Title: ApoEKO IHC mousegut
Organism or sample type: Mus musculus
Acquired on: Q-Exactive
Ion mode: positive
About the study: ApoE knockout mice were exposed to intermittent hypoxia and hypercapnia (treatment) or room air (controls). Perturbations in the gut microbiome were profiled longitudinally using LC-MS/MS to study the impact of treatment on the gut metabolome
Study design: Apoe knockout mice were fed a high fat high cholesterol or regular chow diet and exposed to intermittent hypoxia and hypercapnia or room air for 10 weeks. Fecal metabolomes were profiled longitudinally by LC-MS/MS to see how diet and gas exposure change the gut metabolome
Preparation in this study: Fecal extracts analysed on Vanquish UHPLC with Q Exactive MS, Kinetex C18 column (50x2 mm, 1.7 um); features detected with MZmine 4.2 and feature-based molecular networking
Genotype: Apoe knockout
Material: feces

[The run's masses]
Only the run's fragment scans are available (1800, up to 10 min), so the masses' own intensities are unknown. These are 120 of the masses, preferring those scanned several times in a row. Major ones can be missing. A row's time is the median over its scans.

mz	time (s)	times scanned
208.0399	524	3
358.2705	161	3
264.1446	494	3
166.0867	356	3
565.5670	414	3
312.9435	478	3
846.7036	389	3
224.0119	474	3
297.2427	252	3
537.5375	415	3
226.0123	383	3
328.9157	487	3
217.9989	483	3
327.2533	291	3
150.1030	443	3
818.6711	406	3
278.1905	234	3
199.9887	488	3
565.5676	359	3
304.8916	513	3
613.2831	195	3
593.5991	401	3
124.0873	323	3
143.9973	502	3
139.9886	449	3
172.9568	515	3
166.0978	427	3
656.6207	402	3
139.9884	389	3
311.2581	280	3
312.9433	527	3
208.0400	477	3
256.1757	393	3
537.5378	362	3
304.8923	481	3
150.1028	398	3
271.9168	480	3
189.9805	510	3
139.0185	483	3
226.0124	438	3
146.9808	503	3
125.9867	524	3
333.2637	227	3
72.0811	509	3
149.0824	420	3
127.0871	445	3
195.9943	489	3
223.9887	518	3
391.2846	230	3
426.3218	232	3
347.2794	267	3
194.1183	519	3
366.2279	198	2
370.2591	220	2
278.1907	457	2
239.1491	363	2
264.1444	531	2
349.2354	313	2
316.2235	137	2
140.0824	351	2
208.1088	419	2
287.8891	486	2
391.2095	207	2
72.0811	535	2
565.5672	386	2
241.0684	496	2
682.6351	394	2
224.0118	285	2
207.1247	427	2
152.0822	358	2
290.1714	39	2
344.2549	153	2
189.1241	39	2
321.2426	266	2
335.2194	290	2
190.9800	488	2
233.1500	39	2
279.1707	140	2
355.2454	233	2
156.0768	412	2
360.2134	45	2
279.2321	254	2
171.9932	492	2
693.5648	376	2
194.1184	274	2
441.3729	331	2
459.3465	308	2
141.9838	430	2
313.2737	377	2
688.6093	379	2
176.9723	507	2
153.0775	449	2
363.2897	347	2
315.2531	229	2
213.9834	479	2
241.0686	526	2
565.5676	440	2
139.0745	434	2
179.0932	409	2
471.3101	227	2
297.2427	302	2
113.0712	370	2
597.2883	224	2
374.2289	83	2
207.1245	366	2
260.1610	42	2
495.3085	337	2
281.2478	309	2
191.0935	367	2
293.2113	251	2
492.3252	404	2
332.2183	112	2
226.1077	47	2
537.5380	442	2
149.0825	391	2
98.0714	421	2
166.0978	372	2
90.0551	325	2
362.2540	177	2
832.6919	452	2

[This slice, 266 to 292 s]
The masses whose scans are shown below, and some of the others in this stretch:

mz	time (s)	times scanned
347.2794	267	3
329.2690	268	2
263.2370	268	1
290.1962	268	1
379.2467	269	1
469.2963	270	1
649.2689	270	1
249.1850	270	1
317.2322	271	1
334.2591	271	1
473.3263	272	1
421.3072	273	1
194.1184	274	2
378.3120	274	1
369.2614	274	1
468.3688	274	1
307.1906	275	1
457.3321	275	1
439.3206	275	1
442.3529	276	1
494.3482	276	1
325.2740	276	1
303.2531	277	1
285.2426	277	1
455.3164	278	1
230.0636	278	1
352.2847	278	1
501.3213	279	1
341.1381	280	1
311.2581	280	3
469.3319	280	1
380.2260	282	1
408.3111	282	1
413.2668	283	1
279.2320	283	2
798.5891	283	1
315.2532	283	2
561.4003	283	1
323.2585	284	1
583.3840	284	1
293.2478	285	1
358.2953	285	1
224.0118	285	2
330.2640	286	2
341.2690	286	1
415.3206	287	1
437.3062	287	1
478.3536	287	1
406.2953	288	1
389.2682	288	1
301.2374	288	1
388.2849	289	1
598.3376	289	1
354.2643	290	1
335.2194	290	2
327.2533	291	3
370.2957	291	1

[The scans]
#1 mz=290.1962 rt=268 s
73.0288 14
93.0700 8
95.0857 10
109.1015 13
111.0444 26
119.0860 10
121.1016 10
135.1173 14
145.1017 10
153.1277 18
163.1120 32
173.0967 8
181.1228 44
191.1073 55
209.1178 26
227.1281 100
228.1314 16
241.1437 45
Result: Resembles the [M+NH4]+ spectrum of 4-Oxododecanedioic acid (O=C(O)CCCCCCCC(=O)CCC(=O)O, m/z 262.1649); the precursor differs by +C2H4. So [M+NH4]+ of C14H24O5. The formula is firmer than the structure.
Assigned peaks: 93.0700: C7H9+; 95.0857: C7H11+; 109.1015: C8H13+; 111.0444: C6H7O2+; 119.0860: C9H11+; 121.1016: C9H13+; 135.1173: C10H15+; 145.1017: C11H13+; 153.1277: C10H17O+; 163.1120: C11H15O+; 173.0967: C12H13O+; 181.1228: C11H17O2+; 191.1073: C12H15O2+; 209.1178: C12H17O3+; 227.1281: C12H19O4+

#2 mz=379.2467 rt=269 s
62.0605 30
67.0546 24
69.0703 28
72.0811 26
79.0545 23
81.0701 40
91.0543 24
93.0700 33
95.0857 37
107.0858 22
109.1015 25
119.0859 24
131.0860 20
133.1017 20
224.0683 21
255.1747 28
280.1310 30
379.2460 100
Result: Low-mass fragments fit 133.1017 C10H13+, 131.0860 C10H11+, 119.0859 C9H11+, 109.1015 C8H13+, 107.0858 C8H11+, 95.0857 C7H11+, 93.0700 C7H9+, 91.0543 C7H7+, 81.0701 C6H9+, 79.0545 C6H7+, 72.0811 C4H10N+, 69.0703 C5H9+, 67.0546 C5H7+, 62.0605 C2H8NO+. Possible markers: 91.0543 (benzyl or tropylium). No confident formula. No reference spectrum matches.

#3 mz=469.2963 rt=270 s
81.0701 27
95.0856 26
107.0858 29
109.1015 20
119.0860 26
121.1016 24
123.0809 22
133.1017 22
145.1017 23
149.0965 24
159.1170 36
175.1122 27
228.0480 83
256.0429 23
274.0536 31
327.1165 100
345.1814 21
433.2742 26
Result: Low-mass fragments fit 159.1170 C12H15+, 149.0965 C10H13O+, 145.1017 C11H13+, 133.1017 C10H13+, 123.0809 C8H11O+, 121.1016 C9H13+, 119.0860 C9H11+, 109.1015 C8H13+, 107.0858 C8H11+, 95.0856 C7H11+, 81.0701 C6H9+. No confident formula. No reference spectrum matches.

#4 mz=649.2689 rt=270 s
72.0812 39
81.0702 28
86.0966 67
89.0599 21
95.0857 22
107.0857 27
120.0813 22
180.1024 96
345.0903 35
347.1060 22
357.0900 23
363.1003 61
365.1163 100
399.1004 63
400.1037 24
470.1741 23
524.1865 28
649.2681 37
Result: Low-mass fragments fit 120.0813 C8H10N+, 107.0857 C8H11+, 95.0857 C7H11+, 89.0599 C4H9O2+, 86.0966 C5H12N+, 81.0702 C6H9+, 72.0812 C4H10N+. Possible markers: 120.0813 (phenylalanine immonium), 89.0599 (polyethylene glycol unit). Ranked ion formulas (unconfirmed): C40H38N2NaO5+ 0.17. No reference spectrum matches.

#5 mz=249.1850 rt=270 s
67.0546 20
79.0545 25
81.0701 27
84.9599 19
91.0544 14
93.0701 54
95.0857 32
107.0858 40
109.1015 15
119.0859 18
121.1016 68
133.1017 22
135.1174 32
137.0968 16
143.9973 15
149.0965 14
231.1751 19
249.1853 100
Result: Ion formula C16H25O2+; adduct and structure open. (p = 1.00).
Assigned peaks: 67.0546: C5H7+; 79.0545: C6H7+; 81.0701: C6H9+; 91.0544: C7H7+; 93.0701: C7H9+; 95.0857: C7H11+; 107.0858: C8H11+; 109.1015: C8H13+; 119.0859: C9H11+; 121.1016: C9H13+; 133.1017: C10H13+; 135.1174: C10H15+; 137.0968: C9H13O+; 149.0965: C10H13O+; 231.1751: C16H23O+ (loss of H2O); 249.1853: C16H25O2+ (precursor)

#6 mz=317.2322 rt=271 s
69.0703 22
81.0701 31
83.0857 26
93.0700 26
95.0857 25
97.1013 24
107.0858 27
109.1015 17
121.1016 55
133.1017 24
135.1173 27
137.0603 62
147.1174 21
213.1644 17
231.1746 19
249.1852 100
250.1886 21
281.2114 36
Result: Ion C17H33O5+, likely [M+H]+ of C17H32O5; structure open. (p = 0.99).
Assigned peaks: 69.0703: C5H9+; 81.0701: C6H9+; 83.0857: C6H11+; 93.0700: C7H9+; 95.0857: C7H11+; 97.1013: C7H13+; 107.0858: C8H11+; 109.1015: C8H13+; 121.1016: C9H13+; 133.1017: C10H13+; 135.1173: C10H15+; 137.0603: C8H9O2+; 147.1174: C11H15+; 213.1644: C16H21+; 231.1746: C16H23O+; 249.1852: C16H25O2+; 281.2114: C17H29O3+ (loss of 2 H2O)

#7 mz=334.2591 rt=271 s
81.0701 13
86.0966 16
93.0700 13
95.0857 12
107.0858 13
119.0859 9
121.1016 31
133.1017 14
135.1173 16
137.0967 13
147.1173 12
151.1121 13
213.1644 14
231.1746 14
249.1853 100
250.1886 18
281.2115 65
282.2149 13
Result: Appears at about the same time as scan 6, and the two masses fit one molecule, C17H32O5, as [M+H]+ there and [M+NH4]+ here. So this ion is probably C17H36NO5+.
Assigned peaks: 81.0701: C6H9+; 93.0700: C7H9+; 95.0857: C7H11+; 107.0858: C8H11+; 119.0859: C9H11+; 121.1016: C9H13+; 133.1017: C10H13+; 135.1173: C10H15+; 137.0967: C9H13O+; 147.1173: C11H15+; 151.1121: C10H15O+; 231.1746: C16H23O+; 249.1853: C16H25O2+; 281.2115: C17H29O3+ (loss of 2 H2O + NH3)

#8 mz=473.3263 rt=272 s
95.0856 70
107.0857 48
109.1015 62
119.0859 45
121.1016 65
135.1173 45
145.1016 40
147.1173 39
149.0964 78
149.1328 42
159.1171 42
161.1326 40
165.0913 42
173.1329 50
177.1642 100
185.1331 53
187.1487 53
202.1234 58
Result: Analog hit: Platanic acid | CC(=O)C1CCC2(C(=O)O)CCC3(C)C(CCC4C5(C)CCC(O)C(C)(C)C5CCC43C)C12 | [M+H]+ | delta +13.9793 | +O -H2. That gives C29H44O5 ([M+H]+). The formula is firmer than the structure.
Assigned peaks: 95.0856: C7H11+; 107.0857: C8H11+; 109.1015: C8H13+; 119.0859: C9H11+; 121.1016: C9H13+; 135.1173: C10H15+; 145.1016: C11H13+; 147.1173: C11H15+; 149.0964: C10H13O+; 149.1328: C11H17+; 159.1171: C12H15+; 161.1326: C12H17+; 173.1329: C13H17+; 177.1642: C13H21+; 185.1331: C14H17+; 187.1487: C14H19+

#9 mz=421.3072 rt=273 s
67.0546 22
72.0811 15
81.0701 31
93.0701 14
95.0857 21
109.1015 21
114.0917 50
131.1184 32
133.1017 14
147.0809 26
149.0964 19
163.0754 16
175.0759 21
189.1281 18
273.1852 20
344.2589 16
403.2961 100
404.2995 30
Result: Ion C24H41N2O4+, likely [M+H]+ of C24H40N2O4; structure open. (p = 0.82).
Assigned peaks: 67.0546: C5H7+; 72.0811: C4H10N+; 81.0701: C6H9+; 93.0701: C7H9+; 95.0857: C7H11+; 109.1015: C8H13+; 114.0917: C6H12NO+; 131.1184: C6H15N2O+; 133.1017: C10H13+; 147.0809: C10H11O+; 149.0964: C10H13O+; 163.0754: C10H11O2+; 175.0759: C11H11O2+; 189.1281: C13H17O+; 273.1852: C18H25O2+; 344.2589: C22H34NO2+ (loss of C2H7NO2); 403.2961: C24H39N2O3+ (loss of H2O)

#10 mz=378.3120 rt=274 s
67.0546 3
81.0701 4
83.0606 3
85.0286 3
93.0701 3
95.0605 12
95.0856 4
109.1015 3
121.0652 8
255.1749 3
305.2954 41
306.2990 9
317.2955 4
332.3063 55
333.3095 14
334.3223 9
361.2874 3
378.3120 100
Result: Ion C22H40N3O2+, likely [M+H]+ of C22H39N3O2; structure open. (p = 0.82).
Assigned peaks: 67.0546: C5H7+; 81.0701: C6H9+; 83.0606: C4H7N2+; 85.0286: C4H5O2+; 93.0701: C7H9+; 95.0605: C5H7N2+; 95.0856: C7H11+; 109.1015: C8H13+; 121.0652: C8H9O+; 305.2954: C20H37N2+ (loss of C2H3NO2); 317.2955: C21H37N2+ (loss of CH3NO2); 332.3063: C21H38N3+ (loss of CH2O2); 334.3223: C21H40N3+ (loss of CO2); 378.3120: C22H40N3O2+ (precursor)

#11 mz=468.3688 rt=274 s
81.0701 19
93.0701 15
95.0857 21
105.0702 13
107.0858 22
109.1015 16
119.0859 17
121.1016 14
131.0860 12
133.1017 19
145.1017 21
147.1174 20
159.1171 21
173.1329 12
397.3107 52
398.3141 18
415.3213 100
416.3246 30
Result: Ion formula C27H50NO5+; adduct and structure open. (p = 1.00).
Assigned peaks: 81.0701: C6H9+; 93.0701: C7H9+; 95.0857: C7H11+; 105.0702: C8H9+; 107.0858: C8H11+; 109.1015: C8H13+; 119.0859: C9H11+; 121.1016: C9H13+; 131.0860: C10H11+; 133.1017: C10H13+; 145.1017: C11H13+; 147.1174: C11H15+; 159.1171: C12H15+; 173.1329: C13H17+; 397.3107: C27H41O2+; 415.3213: C27H43O3+ (loss of 2 H2O + NH3)

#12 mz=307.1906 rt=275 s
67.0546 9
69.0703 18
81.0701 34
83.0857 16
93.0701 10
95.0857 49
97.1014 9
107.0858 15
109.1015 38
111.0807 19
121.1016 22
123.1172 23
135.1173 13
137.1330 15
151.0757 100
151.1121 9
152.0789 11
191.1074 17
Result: Ion formula C18H27O4+; adduct and structure open. (p = 1.00).
Assigned peaks: 67.0546: C5H7+; 69.0703: C5H9+; 81.0701: C6H9+; 83.0857: C6H11+; 93.0701: C7H9+; 95.0857: C7H11+; 97.1014: C7H13+; 107.0858: C8H11+; 109.1015: C8H13+; 111.0807: C7H11O+; 121.1016: C9H13+; 123.1172: C9H15+; 135.1173: C10H15+; 137.1330: C10H17+; 151.0757: C9H11O2+; 151.1121: C10H15O+; 191.1074: C12H15O2+

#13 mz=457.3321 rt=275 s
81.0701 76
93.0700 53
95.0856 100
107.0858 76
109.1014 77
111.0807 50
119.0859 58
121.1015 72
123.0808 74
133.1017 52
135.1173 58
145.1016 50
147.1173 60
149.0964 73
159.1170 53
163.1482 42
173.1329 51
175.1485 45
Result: Precursor ion composition C29H45O4+; no structure assigned.
Assigned peaks: 81.0701: C6H9+; 93.0700: C7H9+; 95.0856: C7H11+; 107.0858: C8H11+; 109.1014: C8H13+; 111.0807: C7H11O+; 119.0859: C9H11+; 121.1015: C9H13+; 123.0808: C8H11O+; 133.1017: C10H13+; 135.1173: C10H15+; 145.1016: C11H13+; 147.1173: C11H15+; 149.0964: C10H13O+; 159.1170: C12H15+; 163.1482: C12H19+; 173.1329: C13H17+; 175.1485: C13H19+

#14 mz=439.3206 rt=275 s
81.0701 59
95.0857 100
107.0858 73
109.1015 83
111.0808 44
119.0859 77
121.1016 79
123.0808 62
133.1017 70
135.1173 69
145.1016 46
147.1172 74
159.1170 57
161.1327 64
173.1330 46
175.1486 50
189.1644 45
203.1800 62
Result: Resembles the [M+H]+ spectrum of a known compound (CC(=CCCC(C)C1CCC2(C)C3=CCC4C(C)(C)C(=O)CCC4(C)C3CCC12C)C(=O)O, m/z 455.3520); the precursor differs by -CH4. Ion C29H43O3+, neutral C29H42O3. Treat the relationship as a lead only.
Assigned peaks: 81.0701: C6H9+; 95.0857: C7H11+; 107.0858: C8H11+; 109.1015: C8H13+; 111.0808: C7H11O+; 119.0859: C9H11+; 121.1016: C9H13+; 123.0808: C8H11O+; 133.1017: C10H13+; 135.1173: C10H15+; 145.1016: C11H13+; 147.1172: C11H15+; 159.1170: C12H15+; 161.1327: C12H17+; 173.1330: C13H17+; 175.1486: C13H19+; 189.1644: C14H21+; 203.1800: C15H23+

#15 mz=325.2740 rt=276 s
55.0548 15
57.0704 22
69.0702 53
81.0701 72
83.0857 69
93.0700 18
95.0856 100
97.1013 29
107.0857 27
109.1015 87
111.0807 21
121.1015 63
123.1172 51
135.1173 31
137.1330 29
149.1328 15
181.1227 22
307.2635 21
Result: Ion formula C20H37O3+; adduct and structure open. (p = 1.00).
Assigned peaks: 55.0548: C4H7+; 57.0704: C4H9+; 69.0702: C5H9+; 81.0701: C6H9+; 83.0857: C6H11+; 93.0700: C7H9+; 95.0856: C7H11+; 97.1013: C7H13+; 107.0857: C8H11+; 109.1015: C8H13+; 111.0807: C7H11O+; 121.1015: C9H13+; 123.1172: C9H15+; 135.1173: C10H15+; 137.1330: C10H17+; 149.1328: C11H17+; 181.1227: C11H17O2+; 307.2635: C20H35O2+ (loss of H2O)

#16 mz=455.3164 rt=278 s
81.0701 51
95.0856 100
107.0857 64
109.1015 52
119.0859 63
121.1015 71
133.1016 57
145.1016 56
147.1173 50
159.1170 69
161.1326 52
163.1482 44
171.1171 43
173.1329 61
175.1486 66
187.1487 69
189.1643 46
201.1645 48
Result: Ion formula C29H43O4+; adduct and structure open. (p = 1.00).
Assigned peaks: 81.0701: C6H9+; 95.0856: C7H11+; 107.0857: C8H11+; 109.1015: C8H13+; 119.0859: C9H11+; 121.1015: C9H13+; 133.1016: C10H13+; 145.1016: C11H13+; 147.1173: C11H15+; 159.1170: C12H15+; 161.1326: C12H17+; 163.1482: C12H19+; 171.1171: C13H15+; 173.1329: C13H17+; 175.1486: C13H19+; 187.1487: C14H19+; 189.1643: C14H21+; 201.1645: C15H21+

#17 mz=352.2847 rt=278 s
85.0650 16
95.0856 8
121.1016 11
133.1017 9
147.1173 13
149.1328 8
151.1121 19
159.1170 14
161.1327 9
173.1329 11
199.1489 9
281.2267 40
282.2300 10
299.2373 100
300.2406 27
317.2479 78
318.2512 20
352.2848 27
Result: Level 3: related to the [M+NH4]+ ion of ChenoDeoxyCholic acid, CC(CCC(=O)O)C1CCC2C3C(O)CC4CC(O)CCC4(C)C3CCC12C, with -C3H6O (-58.0419 Da). That gives C21H34O3 ([M+NH4]+). Treat the relationship as a lead only.
Assigned peaks: 95.0856: C7H11+; 121.1016: C9H13+; 133.1017: C10H13+; 147.1173: C11H15+; 149.1328: C11H17+; 159.1170: C12H15+; 161.1327: C12H17+; 281.2267: C21H29+; 299.2373: C21H31O+ (loss of 2 H2O + NH3); 317.2479: C21H33O2+ (loss of H2O + NH3); 352.2848: C21H38NO3+ (precursor)

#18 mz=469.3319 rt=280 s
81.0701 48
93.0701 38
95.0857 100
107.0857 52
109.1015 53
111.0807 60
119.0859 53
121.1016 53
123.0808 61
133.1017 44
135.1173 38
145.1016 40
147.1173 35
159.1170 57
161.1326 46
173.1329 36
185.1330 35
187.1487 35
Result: Low-mass fragments fit 173.1329 C13H17+, 161.1326 C12H17+, 159.1170 C12H15+, 147.1173 C11H15+, 145.1016 C11H13+, 135.1173 C10H15+, 133.1017 C10H13+, 123.0808 C8H11O+, 121.1016 C9H13+, 119.0859 C9H11+, 111.0807 C7H11O+, 109.1015 C8H13+, 107.0857 C8H11+, 95.0857 C7H11+, 93.0701 C7H9+, 81.0701 C6H9+. No confident formula. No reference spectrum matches.

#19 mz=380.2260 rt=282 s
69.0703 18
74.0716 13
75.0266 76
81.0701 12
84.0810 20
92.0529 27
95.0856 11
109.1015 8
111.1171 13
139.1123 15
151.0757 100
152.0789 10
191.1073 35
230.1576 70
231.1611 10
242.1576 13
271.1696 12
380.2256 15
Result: Ion C21H34NO3S+, likely [M+H]+ of C21H33NO3S; structure open. (p = 0.99).
Assigned peaks: 69.0703: C5H9+; 75.0266: C3H7S+; 81.0701: C6H9+; 84.0810: C5H10N+; 92.0529: C3H10NS+; 95.0856: C7H11+; 109.1015: C8H13+; 111.1171: C8H15+; 139.1123: C9H15O+; 151.0757: C9H11O2+; 191.1073: C12H15O2+; 230.1576: C12H24NOS+; 242.1576: C13H24NOS+; 271.1696: C18H23O2+; 380.2256: C21H34NO3S+ (precursor)
Ranked candidates for C21H33NO3S [M+H]+: CSCCNC(=O)C(C)CCCC1(C)CCc2cc(O)c(C)c(C)c2O1 (in silico), p=21%; not listed, p=79%

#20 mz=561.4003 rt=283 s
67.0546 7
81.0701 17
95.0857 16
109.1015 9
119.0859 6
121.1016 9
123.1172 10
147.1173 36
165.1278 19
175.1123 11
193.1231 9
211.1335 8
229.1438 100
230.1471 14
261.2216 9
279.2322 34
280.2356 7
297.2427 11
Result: Ion formula C30H57O9+; adduct and structure open. (p = 0.96).
Assigned peaks: 67.0546: C5H7+; 81.0701: C6H9+; 95.0857: C7H11+; 109.1015: C8H13+; 119.0859: C9H11+; 121.1016: C9H13+; 123.1172: C9H15+; 147.1173: C11H15+; 165.1278: C11H17O+; 175.1123: C12H15O+; 193.1231: C12H17O2+; 211.1335: C12H19O3+; 229.1438: C12H21O4+; 261.2216: C18H29O+; 279.2322: C18H31O2+; 297.2427: C18H33O3+

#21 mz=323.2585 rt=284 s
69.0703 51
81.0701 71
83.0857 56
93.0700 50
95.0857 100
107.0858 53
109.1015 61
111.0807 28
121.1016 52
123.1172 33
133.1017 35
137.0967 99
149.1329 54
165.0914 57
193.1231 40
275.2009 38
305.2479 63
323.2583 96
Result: Ion formula C20H35O3+; adduct and structure open. (p = 1.00).
Assigned peaks: 69.0703: C5H9+; 81.0701: C6H9+; 83.0857: C6H11+; 93.0700: C7H9+; 95.0857: C7H11+; 107.0858: C8H11+; 109.1015: C8H13+; 111.0807: C7H11O+; 121.1016: C9H13+; 123.1172: C9H15+; 133.1017: C10H13+; 137.0967: C9H13O+; 149.1329: C11H17+; 165.0914: C10H13O2+; 193.1231: C12H17O2+; 275.2009: C18H27O2+; 305.2479: C20H33O2+ (loss of H2O); 323.2583: C20H35O3+ (precursor)

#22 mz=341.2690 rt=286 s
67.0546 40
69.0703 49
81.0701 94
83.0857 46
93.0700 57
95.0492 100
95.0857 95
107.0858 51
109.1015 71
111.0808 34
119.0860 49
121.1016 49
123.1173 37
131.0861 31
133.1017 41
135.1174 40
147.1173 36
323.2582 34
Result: Ion formula C20H37O4+; adduct and structure open. (p = 1.00).
Assigned peaks: 67.0546: C5H7+; 69.0703: C5H9+; 81.0701: C6H9+; 83.0857: C6H11+; 93.0700: C7H9+; 95.0492: C6H7O+; 95.0857: C7H11+; 107.0858: C8H11+; 109.1015: C8H13+; 111.0808: C7H11O+; 119.0860: C9H11+; 121.1016: C9H13+; 123.1173: C9H15+; 131.0861: C10H11+; 133.1017: C10H13+; 135.1174: C10H15+; 147.1173: C11H15+; 323.2582: C20H35O3+ (loss of H2O)

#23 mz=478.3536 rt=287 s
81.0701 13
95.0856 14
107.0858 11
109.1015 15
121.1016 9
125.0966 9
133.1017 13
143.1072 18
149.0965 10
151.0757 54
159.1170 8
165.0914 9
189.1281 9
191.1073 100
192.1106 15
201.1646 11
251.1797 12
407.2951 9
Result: Ion C28H48NO5+, likely [M+NH4]+ of C28H44O5; structure open. (p = 0.99). Class: Prenol lipids.
Assigned peaks: 81.0701: C6H9+; 95.0856: C7H11+; 107.0858: C8H11+; 109.1015: C8H13+; 121.1016: C9H13+; 125.0966: C8H13O+; 133.1017: C10H13+; 143.1072: C8H15O2+; 149.0965: C10H13O+; 151.0757: C9H11O2+; 159.1170: C12H15+; 165.0914: C10H13O2+; 189.1281: C13H17O+; 191.1073: C12H15O2+; 201.1646: C15H21+; 251.1797: C19H23+; 407.2951: C28H39O2+

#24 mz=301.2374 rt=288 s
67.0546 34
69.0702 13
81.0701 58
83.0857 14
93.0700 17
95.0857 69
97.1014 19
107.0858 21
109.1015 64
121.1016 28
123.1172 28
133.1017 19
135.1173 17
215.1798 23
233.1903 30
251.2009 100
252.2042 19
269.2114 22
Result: Ion C17H33O4+, likely [M+H]+ of C17H32O4; structure open. (p = 0.98).
Assigned peaks: 67.0546: C5H7+; 69.0702: C5H9+; 81.0701: C6H9+; 83.0857: C6H11+; 93.0700: C7H9+; 95.0857: C7H11+; 97.1014: C7H13+; 107.0858: C8H11+; 109.1015: C8H13+; 121.1016: C9H13+; 123.1172: C9H15+; 133.1017: C10H13+; 135.1173: C10H15+; 215.1798: C16H23+; 233.1903: C16H25O+; 251.2009: C16H27O2+; 269.2114: C16H29O3+ (loss of CH4O)
Ranked candidates for C17H32O4 [M+H]+: methyl 16-hydroxy-9-oxohexadecanoate, COC(=O)CCCCCCCC(=O)CCCCCCCO, p=49%; methyl 16-hydroxy-8-oxohexadecanoate, COC(=O)CCCCCCC(=O)CCCCCCCCO, p=5%; not listed, p=46%

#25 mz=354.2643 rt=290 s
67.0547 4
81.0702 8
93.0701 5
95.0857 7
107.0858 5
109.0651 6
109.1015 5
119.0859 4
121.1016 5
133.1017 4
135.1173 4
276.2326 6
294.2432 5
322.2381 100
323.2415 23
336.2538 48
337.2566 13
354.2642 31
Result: Ion formula C20H36NO4+; adduct and structure open. (p = 1.00).
Assigned peaks: 81.0702: C6H9+; 93.0701: C7H9+; 95.0857: C7H11+; 107.0858: C8H11+; 109.0651: C7H9O+; 109.1015: C8H13+; 119.0859: C9H11+; 121.1016: C9H13+; 135.1173: C10H15+; 276.2326: C18H30NO+ (loss of C2H6O3); 294.2432: C18H32NO2+ (loss of C2H4O2); 322.2381: C19H32NO3+ (loss of CH4O); 336.2538: C20H34NO3+ (loss of H2O); 354.2642: C20H36NO4+ (precursor)

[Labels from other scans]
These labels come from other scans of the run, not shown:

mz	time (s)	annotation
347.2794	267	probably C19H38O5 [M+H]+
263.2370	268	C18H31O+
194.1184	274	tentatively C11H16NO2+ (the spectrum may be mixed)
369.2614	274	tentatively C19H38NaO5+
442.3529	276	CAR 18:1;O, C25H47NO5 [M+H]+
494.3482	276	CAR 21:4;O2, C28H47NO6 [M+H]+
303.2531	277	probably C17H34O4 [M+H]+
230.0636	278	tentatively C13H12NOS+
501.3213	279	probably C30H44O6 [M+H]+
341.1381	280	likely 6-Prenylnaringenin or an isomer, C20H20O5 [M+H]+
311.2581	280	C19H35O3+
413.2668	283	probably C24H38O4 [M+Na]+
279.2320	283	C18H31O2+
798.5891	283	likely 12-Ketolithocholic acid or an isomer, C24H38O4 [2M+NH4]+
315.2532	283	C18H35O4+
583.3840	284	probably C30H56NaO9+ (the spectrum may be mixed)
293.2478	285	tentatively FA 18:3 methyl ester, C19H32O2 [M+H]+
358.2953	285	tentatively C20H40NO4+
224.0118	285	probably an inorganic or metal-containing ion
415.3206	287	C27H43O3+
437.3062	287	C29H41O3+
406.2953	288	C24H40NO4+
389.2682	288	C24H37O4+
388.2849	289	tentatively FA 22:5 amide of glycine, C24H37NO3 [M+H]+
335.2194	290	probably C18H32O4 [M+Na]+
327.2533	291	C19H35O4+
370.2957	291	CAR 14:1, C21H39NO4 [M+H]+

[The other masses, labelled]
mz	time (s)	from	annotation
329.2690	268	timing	probably [M+H-H2O]+ of the molecule that gives 347.2794 (C19H38O5)
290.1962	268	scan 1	probably C14H24O5 [M+NH4]+
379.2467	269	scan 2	unlabelled
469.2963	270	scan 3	unlabelled
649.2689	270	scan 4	unlabelled
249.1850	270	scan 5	C16H25O2+
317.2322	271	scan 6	probably C17H32O5 [M+H]+
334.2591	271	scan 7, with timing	probably [M+NH4]+ of the molecule that gives 317.2322 (C17H32O5)
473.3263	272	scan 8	probably C29H44O5 [M+H]+
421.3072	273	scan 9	probably C24H40N2O4 [M+H]+
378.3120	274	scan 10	probably C22H39N3O2 [M+H]+
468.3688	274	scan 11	C27H50NO5+
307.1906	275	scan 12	C18H27O4+
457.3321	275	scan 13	C29H45O4+
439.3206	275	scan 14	probably C29H42O3 [M+H]+
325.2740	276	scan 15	C20H37O3+
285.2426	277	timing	probably [M+H-H2O]+ of the molecule that gives 303.2531 (C17H34O4)
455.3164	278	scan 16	C29H43O4+
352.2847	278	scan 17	probably C21H34O3 [M+NH4]+
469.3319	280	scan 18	unlabelled
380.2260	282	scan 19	probably C21H33NO3S [M+H]+
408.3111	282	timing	probably [M+NH4]+ of the molecule that gives 798.5891 (likely 12-Ketolithocholic acid or an isomer)
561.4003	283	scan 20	C30H57O9+
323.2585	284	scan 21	C20H35O3+
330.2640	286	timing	probably [M+NH4]+ of the molecule that gives 335.2194 (C18H32O4)
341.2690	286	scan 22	C20H37O4+
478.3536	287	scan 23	probably C28H44O5 [M+NH4]+
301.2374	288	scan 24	probably C17H32O4 [M+H]+
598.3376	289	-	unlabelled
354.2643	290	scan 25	C20H36NO4+

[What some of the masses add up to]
- At 267 s, 2 masses probably come from one molecule, C19H38O5: 347.2794 [M+H]+ and 329.2690 [M+H-H2O]+.
- At 271 s, 2 masses probably come from one molecule, C17H32O5: 317.2322 [M+H]+ and 334.2591 [M+NH4]+.
- At 277 s, 2 masses probably come from one molecule, C17H34O4: 303.2531 [M+H]+ and 285.2426 [M+H-H2O]+.
- At 283 s, 2 masses probably come from one molecule, likely 12-Ketolithocholic acid or an isomer (C24H38O4): 798.5891 [2M+NH4]+ and 408.3111 [M+NH4]+.
- At 290 s, 2 masses probably come from one molecule, C18H32O4: 335.2194 [M+Na]+ and 330.2640 [M+NH4]+.